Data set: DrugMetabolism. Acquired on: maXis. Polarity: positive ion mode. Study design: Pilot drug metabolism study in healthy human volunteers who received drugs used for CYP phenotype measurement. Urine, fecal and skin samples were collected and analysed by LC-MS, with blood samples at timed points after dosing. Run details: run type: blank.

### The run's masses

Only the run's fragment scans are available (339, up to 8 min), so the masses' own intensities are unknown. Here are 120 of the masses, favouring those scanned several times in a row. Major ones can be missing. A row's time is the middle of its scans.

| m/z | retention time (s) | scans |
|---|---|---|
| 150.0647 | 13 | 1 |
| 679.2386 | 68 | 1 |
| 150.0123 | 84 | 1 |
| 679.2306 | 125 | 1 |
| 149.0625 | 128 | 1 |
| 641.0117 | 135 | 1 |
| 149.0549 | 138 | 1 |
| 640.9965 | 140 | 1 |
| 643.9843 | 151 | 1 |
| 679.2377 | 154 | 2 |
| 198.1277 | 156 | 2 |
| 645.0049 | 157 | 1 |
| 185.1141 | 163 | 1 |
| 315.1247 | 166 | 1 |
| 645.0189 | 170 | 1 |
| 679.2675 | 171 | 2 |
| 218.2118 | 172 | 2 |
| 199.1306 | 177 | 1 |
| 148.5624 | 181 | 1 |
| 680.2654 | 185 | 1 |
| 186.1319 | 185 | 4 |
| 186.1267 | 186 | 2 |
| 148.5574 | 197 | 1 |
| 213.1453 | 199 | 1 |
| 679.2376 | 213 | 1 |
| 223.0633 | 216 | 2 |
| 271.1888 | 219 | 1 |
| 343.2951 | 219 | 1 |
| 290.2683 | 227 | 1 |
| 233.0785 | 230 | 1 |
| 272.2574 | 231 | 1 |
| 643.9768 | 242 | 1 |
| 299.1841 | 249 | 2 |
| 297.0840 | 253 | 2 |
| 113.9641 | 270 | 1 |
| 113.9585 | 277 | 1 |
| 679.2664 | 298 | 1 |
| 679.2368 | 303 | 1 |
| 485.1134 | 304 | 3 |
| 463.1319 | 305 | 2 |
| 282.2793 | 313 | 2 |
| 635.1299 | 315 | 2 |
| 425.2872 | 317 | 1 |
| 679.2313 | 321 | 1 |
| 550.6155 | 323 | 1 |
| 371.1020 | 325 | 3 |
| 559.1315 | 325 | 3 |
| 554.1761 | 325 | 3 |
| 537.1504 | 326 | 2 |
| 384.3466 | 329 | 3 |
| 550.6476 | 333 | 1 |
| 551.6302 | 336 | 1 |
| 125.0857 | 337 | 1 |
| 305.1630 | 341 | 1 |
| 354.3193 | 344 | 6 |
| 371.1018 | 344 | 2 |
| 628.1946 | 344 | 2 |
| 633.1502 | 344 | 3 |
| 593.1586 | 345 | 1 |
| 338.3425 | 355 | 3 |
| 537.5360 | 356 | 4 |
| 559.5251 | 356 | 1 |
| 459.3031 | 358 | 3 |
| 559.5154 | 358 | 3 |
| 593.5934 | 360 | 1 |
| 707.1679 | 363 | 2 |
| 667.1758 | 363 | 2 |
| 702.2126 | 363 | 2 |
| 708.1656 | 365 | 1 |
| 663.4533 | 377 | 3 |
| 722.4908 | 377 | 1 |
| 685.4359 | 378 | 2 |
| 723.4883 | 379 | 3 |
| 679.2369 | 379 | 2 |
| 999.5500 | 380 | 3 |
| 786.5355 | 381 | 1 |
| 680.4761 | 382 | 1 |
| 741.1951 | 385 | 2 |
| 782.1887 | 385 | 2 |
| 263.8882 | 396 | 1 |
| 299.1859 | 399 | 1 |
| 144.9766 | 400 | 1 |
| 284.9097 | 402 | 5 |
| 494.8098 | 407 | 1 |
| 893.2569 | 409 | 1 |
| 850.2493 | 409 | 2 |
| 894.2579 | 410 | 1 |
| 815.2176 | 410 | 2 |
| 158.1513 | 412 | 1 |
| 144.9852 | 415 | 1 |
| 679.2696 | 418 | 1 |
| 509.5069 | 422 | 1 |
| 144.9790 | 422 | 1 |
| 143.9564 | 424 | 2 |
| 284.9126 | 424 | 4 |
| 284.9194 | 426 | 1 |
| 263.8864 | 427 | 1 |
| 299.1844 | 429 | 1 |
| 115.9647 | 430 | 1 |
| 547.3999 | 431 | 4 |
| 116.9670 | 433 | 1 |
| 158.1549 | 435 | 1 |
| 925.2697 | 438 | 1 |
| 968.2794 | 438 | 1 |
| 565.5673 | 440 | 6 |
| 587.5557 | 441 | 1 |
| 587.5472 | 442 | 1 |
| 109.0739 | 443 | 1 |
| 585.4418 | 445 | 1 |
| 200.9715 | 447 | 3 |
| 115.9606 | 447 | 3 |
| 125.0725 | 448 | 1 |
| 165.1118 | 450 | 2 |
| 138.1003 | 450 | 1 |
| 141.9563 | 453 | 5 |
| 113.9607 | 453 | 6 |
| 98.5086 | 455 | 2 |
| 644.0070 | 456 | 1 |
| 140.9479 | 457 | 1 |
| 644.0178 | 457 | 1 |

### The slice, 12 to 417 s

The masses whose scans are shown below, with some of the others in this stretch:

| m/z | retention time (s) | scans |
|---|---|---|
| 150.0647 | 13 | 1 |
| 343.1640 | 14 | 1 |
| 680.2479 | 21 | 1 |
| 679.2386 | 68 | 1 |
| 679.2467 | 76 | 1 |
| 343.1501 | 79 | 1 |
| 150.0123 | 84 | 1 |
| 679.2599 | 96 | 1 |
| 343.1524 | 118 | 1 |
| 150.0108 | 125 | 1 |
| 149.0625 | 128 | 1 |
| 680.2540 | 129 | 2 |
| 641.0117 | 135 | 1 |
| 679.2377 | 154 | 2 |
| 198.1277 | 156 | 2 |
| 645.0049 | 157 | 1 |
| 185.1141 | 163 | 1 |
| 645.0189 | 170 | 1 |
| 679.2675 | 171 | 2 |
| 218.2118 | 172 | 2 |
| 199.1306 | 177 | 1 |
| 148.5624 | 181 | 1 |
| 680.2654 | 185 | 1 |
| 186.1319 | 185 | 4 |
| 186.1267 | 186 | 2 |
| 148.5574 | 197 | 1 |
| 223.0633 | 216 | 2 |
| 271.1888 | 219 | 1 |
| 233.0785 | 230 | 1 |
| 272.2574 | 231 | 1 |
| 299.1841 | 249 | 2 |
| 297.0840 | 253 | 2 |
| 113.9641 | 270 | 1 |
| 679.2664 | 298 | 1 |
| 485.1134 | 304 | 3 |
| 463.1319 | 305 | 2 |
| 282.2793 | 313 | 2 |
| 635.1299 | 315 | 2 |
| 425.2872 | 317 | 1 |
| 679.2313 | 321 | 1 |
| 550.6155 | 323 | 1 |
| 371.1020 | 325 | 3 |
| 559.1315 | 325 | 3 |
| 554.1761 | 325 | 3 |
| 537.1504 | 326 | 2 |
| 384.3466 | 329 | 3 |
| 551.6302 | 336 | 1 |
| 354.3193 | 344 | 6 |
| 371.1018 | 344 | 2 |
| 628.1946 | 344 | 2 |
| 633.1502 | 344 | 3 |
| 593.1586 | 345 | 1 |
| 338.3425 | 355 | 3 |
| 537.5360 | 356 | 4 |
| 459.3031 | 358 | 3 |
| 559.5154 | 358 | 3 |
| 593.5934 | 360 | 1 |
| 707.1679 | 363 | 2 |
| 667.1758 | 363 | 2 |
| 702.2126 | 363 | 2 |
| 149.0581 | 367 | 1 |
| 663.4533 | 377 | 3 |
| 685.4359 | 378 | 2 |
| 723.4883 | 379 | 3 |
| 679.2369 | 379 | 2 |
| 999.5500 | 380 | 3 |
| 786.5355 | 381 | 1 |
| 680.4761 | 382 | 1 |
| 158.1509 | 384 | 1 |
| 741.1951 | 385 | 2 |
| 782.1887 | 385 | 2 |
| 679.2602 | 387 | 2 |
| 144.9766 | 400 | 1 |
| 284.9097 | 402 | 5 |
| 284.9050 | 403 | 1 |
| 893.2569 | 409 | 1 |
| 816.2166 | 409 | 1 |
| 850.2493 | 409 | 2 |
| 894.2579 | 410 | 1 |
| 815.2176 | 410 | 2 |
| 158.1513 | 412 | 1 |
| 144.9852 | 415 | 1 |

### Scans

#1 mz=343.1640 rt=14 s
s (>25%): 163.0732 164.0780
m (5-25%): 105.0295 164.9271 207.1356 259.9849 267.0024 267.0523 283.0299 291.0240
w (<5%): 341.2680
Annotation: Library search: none. Candidate ion formulas, none certain: C19H23N2O4+ 0.42.

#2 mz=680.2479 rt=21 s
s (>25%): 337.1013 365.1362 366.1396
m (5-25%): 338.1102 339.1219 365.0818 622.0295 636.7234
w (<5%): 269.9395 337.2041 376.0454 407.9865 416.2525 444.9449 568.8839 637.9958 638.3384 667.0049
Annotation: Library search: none. Candidate ion formulas, none certain: C39H38NO10+ 0.16.

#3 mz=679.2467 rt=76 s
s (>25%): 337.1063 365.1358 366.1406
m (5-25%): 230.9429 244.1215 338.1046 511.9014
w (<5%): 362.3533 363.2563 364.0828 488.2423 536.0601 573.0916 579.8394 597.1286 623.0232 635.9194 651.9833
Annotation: Ion formula probably C35H35N8O5S+. A better scan would help confirm this. (p = 0.63).
Peaks:
- 244.1215 C9H18N5OS+
Possible structures for C35H34N8O5S [M+H]+ (probability):
- [C-]#[N+]C(=Cc1cc2c(s1)-c1ccc(N(C)CCOC(=O)NCc3ccc(COc4nc(N)nc5nc[nH]c45)cc3)cc1C2(C)C)C(=O)OC 0.09
- COC(=O)C(C#N)=Cc1cc2c(s1)-c1ccc(N(C)CCOC(=O)NCc3ccc(COc4nc(N)nc5nc[nH]c45)cc3)cc1C2(C)C 0.04
- something else 0.87

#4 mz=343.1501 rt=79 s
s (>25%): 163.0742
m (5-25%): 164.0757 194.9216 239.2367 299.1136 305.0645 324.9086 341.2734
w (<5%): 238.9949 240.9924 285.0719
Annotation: Likely Di(propylene glycol) dibenzoate, CC(COCC(C)OC(=O)c1ccccc1)OC(=O)c1ccccc1 or a close isomer (C20H22O5, [M+H]+). A better scan would help confirm this. (p = 0.78).
Peaks:
- 163.0742 C10H11O2+ (C10H12O3 lost)
- 285.0719 C16H13O5+ (C4H10 lost)
Possible structures for C20H22O5 [M+H]+ (probability):
- Di(propylene glycol) dibenzoate, CC(COCC(C)OC(=O)c1ccccc1)OC(=O)c1ccccc1 0.35
- 2-(2-benzoyloxypropoxy)propyl benzoate, CC(COC(=O)c1ccccc1)OCC(C)OC(=O)c1ccccc1 0.08
- 3-(3-benzoyloxypropoxy)propyl benzoate, O=C(OCCCOCCCOC(=O)c1ccccc1)c1ccccc1 0.07
- 2-(1-benzoyloxypropan-2-yloxy)propyl benzoate, CC(COC(=O)c1ccccc1)OC(C)COC(=O)c1ccccc1 0.06
- something else 0.44

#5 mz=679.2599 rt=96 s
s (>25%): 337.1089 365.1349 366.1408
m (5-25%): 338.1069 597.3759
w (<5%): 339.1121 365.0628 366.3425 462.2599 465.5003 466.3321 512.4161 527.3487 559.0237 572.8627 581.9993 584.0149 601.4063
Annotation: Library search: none. Formula: undetermined.

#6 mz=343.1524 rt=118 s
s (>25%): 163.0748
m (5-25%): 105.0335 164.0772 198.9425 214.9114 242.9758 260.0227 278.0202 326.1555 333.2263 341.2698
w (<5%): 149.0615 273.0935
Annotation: [M+H]+ of C20H22O5; a weak lead is Di(propylene glycol) dibenzoate, CC(COCC(C)OC(=O)c1ccccc1)OC(=O)c1ccccc1 or something close to it. A better scan would help confirm this. (p = 0.68).
Peaks:
- 105.0335 C7H5O+
- 163.0748 C10H11O2+ (C10H12O3 lost)
Possible structures for C20H22O5 [M+H]+ (probability):
- Di(propylene glycol) dibenzoate, CC(COCC(C)OC(=O)c1ccccc1)OC(=O)c1ccccc1 0.38
- 2-(2-benzoyloxypropoxy)propyl benzoate, CC(COC(=O)c1ccccc1)OCC(C)OC(=O)c1ccccc1 0.03
- something else 0.59

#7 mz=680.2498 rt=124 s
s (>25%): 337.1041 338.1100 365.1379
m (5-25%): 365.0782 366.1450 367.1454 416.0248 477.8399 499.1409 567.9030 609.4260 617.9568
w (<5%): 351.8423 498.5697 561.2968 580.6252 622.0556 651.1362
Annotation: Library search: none. Candidate ion formulas, none certain: C25H47NO18P+ 0.10.

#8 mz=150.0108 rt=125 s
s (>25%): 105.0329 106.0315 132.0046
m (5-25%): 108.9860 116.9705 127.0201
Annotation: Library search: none. Candidate ion formulas, none certain: C6H4N3S+ 0.09.

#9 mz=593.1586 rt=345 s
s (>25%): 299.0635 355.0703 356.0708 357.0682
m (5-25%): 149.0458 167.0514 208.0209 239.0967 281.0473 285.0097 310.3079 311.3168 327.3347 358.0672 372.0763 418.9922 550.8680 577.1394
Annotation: Reads as siloxane background ion. A better scan would help confirm this. (p = 0.93)

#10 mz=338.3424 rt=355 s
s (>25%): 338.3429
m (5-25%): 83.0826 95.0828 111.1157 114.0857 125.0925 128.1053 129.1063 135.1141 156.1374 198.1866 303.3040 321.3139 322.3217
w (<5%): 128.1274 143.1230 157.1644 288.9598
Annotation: A weak lead: FA 22:1 amide, C22H43NO, [M+H]+.

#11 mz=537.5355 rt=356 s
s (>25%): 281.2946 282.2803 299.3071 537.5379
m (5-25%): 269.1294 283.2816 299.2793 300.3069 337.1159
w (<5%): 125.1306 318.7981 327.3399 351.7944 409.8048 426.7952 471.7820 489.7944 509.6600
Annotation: [M+H]+ of C34H68N2O2; a weak lead is N-[2-(hexadecanoylamino)ethyl]hexadecanamide, CCCCCCCCCCCCCCCC(=O)NCCNC(=O)CCCCCCCCCCCCCCC or something close to it. (p = 0.62). Likely class: Fatty Acyls. A better scan would help confirm this.
Peaks:
- 281.2946 C18H37N2+
- 282.2803 C18H36NO+
- 299.3071 C18H39N2O+
- 537.5379 precursor

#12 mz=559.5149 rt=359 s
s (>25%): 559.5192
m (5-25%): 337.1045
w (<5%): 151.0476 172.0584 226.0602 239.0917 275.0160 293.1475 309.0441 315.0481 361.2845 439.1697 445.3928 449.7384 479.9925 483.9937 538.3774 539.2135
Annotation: Appears at about the same time as scan 11, and together they fit one molecule, C34H68N2O2, as [M+H]+ there and [M+Na]+ here. That would make the ion C34H68N2NaO2+.

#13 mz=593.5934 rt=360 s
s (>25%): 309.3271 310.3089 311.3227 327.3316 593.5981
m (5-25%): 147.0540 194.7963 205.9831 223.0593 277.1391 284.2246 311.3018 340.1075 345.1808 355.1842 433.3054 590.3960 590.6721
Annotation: [M+H]+ of C38H76N2O2; a weak lead is CCCCCCCCCCCCCCCCCC(=O)NCCNC(=O)CCCCCCCCCCCCCCCCC or something close to it. (p = 0.66).
Peaks:
- 309.3271 C20H41N2+
- 310.3089 C20H40NO+
- 311.3018 C19H39N2O+
- 593.5981 precursor

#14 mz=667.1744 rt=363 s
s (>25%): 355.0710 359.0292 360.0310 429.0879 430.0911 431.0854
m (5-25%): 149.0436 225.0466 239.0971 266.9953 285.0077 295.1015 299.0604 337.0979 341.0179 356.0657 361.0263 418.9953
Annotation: Reads as siloxane background ion. (p = 0.95)

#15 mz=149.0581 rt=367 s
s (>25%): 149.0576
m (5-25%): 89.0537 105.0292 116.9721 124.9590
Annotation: Ion formula probably C9H9O2+. May be an in-source fragment.

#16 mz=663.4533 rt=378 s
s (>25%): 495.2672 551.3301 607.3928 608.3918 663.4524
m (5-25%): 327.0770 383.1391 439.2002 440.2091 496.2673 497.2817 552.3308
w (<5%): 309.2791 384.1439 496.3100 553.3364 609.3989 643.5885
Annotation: Level 2: Tris(2,4-di-tert-butylphenyl)phosphate | C42H63O4P | [M+H]+ | CC(C)(C)c1ccc(OP(=O)(Oc2ccc(C(C)(C)C)cc2C(C)(C)C)Oc2ccc(C(C)(C)C)cc2C(C)(C)C)c(C(C)(C)C)c1 Stereochemistry is not determined.
Peaks:
- 383.1391 C22H24O4P+
- 439.2002 C26H32O4P+
- 495.2672 C30H40O4P+ (C12H24 lost)
- 551.3301 C34H48O4P+ (C8H16 lost)
- 607.3928 C38H56O4P+ (C4H8 lost)
- 609.3989 C38H58O4P+ (C4H6 lost)
- 663.4524 precursor

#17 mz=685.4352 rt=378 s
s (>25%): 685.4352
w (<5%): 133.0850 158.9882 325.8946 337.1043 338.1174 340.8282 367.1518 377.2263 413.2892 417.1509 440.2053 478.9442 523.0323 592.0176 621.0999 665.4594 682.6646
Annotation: Appears at about the same time as scan 16, and the two masses fit one molecule, C42H63O4P, as [M+H]+ there and [M+Na]+ here. That would make the ion C42H63NaO4P+.

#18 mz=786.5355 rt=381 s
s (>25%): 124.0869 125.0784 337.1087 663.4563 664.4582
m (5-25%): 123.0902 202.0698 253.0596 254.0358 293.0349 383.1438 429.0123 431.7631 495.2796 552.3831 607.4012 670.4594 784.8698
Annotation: Ion formula probably C42H77NO10P+. A better scan would help confirm this. (p = 0.70).
Peaks:
- 202.0698 C8H12NO5+
- 253.0596 C12H14O4P+
- 663.4563 C35H68O9P+ (C7H9NO lost)

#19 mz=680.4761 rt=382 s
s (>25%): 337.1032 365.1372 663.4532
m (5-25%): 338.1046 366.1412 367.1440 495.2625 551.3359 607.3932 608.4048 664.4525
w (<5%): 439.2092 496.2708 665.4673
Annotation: Ion formula probably C42H67NO4P+. A better scan would help confirm this.

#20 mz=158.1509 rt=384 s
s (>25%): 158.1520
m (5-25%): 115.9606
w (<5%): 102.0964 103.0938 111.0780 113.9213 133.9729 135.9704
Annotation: Reads as inorganic or metal-containing ion. A better scan would help confirm this. (p = 0.76)

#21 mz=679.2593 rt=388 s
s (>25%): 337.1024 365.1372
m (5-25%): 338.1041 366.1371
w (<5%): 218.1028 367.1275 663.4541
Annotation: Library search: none. Formula: undetermined.

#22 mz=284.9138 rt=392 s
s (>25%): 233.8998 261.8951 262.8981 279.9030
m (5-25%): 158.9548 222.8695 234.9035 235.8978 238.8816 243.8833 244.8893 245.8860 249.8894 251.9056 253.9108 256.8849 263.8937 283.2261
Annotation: Reads as inorganic or metal-containing ion. (p = 0.80)

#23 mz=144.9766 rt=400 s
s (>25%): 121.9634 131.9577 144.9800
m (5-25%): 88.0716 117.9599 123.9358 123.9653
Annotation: Reads as inorganic or metal-containing ion. A better scan would help confirm this. (p = 0.76)

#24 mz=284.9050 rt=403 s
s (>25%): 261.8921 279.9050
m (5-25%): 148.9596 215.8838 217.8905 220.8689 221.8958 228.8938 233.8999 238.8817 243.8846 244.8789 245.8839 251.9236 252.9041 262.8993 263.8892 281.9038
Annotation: Reads as inorganic or metal-containing ion. (p = 0.80)

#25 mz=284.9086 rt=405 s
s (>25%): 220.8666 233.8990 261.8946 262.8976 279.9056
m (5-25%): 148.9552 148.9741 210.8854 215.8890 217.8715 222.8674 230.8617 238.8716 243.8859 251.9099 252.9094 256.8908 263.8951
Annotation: Reads as inorganic or metal-containing ion. A better scan would help confirm this. (p = 0.70)

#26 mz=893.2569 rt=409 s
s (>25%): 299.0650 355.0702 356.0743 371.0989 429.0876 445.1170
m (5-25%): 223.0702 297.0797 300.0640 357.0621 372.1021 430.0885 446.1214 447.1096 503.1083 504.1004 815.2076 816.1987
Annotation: Reads as siloxane background ion. A better scan would help confirm this. (p = 0.93)

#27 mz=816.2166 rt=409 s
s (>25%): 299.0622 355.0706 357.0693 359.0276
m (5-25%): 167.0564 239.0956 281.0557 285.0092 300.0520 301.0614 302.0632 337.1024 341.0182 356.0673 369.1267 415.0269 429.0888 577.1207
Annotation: Reads as siloxane background ion. A better scan would help confirm this. (p = 0.93)

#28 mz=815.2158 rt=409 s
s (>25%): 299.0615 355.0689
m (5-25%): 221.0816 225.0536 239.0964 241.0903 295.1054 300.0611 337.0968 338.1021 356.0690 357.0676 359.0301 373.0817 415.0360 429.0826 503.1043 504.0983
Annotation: Reads as siloxane background ion. (p = 0.95)

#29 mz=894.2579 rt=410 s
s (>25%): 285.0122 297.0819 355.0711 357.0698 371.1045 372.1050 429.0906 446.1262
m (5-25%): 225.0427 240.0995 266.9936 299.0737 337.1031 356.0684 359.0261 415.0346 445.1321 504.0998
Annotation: Reads as siloxane background ion. A better scan would help confirm this. (p = 0.93)

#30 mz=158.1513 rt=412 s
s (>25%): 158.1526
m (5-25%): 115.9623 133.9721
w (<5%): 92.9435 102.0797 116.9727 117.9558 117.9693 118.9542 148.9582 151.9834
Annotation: Reads as inorganic or metal-containing ion. (p = 0.80)

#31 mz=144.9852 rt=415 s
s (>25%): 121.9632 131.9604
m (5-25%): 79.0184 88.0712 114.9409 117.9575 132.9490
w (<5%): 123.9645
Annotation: Reads as inorganic or metal-containing ion. A better scan would help confirm this. (p = 0.74)

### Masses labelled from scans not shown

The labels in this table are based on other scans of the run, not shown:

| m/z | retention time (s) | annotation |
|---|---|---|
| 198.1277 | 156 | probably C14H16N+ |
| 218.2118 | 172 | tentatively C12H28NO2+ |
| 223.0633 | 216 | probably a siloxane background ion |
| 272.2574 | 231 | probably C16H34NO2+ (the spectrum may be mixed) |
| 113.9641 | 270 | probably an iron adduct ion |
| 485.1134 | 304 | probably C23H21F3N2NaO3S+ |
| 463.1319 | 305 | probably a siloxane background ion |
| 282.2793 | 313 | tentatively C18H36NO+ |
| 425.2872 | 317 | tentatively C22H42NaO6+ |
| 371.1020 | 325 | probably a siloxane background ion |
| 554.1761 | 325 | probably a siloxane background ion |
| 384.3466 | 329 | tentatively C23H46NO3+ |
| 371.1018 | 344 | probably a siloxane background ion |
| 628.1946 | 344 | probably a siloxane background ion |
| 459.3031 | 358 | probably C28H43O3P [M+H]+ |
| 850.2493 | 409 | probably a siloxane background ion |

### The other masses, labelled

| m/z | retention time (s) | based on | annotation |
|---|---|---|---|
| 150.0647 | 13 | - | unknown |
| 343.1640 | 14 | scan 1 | unknown |
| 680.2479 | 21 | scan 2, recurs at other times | unknown (perhaps background, or a peak's tail) |
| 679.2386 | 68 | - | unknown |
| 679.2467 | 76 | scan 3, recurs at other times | tentatively C35H35N8O5S+ (perhaps background, or a peak's tail) |
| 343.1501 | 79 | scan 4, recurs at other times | likely Di(propylene glycol) dibenzoate or an isomer, C20H22O5 [M+H]+, usually a lab contaminant (perhaps background, or a peak's tail) |
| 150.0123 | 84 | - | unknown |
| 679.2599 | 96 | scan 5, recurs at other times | unknown (perhaps background, or a peak's tail) |
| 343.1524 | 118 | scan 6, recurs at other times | tentatively Di(propylene glycol) dibenzoate or an isomer, C20H22O5 [M+H]+, usually a lab contaminant (perhaps background, or a peak's tail) |
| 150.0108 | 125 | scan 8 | unknown |
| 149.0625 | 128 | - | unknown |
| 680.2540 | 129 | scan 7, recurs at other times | unknown (perhaps background, or a peak's tail) |
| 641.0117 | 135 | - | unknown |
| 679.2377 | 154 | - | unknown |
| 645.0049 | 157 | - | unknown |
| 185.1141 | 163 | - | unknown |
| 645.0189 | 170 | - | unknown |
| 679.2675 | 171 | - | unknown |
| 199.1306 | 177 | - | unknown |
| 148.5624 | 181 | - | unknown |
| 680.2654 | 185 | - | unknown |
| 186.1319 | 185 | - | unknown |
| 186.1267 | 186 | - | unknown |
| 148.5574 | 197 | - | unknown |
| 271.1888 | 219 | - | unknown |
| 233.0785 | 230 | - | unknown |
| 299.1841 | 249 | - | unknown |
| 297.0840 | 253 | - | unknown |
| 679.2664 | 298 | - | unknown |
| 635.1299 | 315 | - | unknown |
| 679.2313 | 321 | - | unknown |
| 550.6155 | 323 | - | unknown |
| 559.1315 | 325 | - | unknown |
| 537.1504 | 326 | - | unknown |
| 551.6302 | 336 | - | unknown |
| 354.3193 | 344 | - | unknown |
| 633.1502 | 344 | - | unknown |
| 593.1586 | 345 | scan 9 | probably a siloxane background ion |
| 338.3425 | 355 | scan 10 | tentatively FA 22:1 amide, C22H43NO [M+H]+, usually a lab contaminant |
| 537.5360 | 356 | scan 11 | tentatively N-[2-(hexadecanoylamino)ethyl]hexadecanamide or an isomer, C34H68N2O2 [M+H]+, usually a lab contaminant |
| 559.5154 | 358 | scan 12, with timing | probably [M+Na]+ of the molecule that gives 537.5360 (tentatively N-[2-(hexadecanoylamino)ethyl]hexadecanamide or an isomer), usually a lab contaminant |
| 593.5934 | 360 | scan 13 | tentatively CCCCCCCCCCCCCCCCCC(=O)NCCNC(=O)CCCCCCCCCCCCCCCCC or an isomer, C38H76N2O2 [M+H]+, usually a lab contaminant |
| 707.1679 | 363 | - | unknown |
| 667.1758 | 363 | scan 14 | probably a siloxane background ion |
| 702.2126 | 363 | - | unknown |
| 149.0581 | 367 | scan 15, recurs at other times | tentatively C9H9O2+ (perhaps background, or a peak's tail) |
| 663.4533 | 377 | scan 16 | putatively Tris(2,4-di-tert-butylphenyl)phosphate, C42H63O4P [M+H]+, usually a lab contaminant |
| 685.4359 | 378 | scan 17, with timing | probably [M+Na]+ of the molecule that gives 663.4533 (putatively Tris(2,4-di-tert-butylphenyl)phosphate), usually a lab contaminant |
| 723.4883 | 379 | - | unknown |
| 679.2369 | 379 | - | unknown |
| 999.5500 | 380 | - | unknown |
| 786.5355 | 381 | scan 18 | tentatively C42H77NO10P+ |
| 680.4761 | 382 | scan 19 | tentatively C42H67NO4P+ |
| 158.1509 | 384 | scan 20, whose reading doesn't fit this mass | unknown |
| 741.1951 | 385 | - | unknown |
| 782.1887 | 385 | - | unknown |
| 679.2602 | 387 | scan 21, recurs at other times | unknown (perhaps background, or a peak's tail) |
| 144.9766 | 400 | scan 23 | probably an inorganic or metal-containing ion |
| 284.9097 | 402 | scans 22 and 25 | probably an inorganic or metal-containing ion |
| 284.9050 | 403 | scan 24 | probably an inorganic or metal-containing ion |
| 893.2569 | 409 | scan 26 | probably a siloxane background ion |
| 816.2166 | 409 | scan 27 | probably a siloxane background ion |
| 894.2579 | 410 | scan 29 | probably a siloxane background ion |
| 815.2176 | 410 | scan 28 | probably a siloxane background ion |
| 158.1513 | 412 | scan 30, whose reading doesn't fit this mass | unknown |
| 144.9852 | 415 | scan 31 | probably an inorganic or metal-containing ion |

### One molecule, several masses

- At 356 s, 2 masses probably come from one molecule, tentatively N-[2-(hexadecanoylamino)ethyl]hexadecanamide or an isomer (C34H68N2O2), usually a lab contaminant: 537.5360 [M+H]+ and 559.5154 [M+Na]+.
- At 377 s, 2 masses probably come from one molecule, putatively Tris(2,4-di-tert-butylphenyl)phosphate (C42H63O4P), usually a lab contaminant: 663.4533 [M+H]+ and 685.4359 [M+Na]+.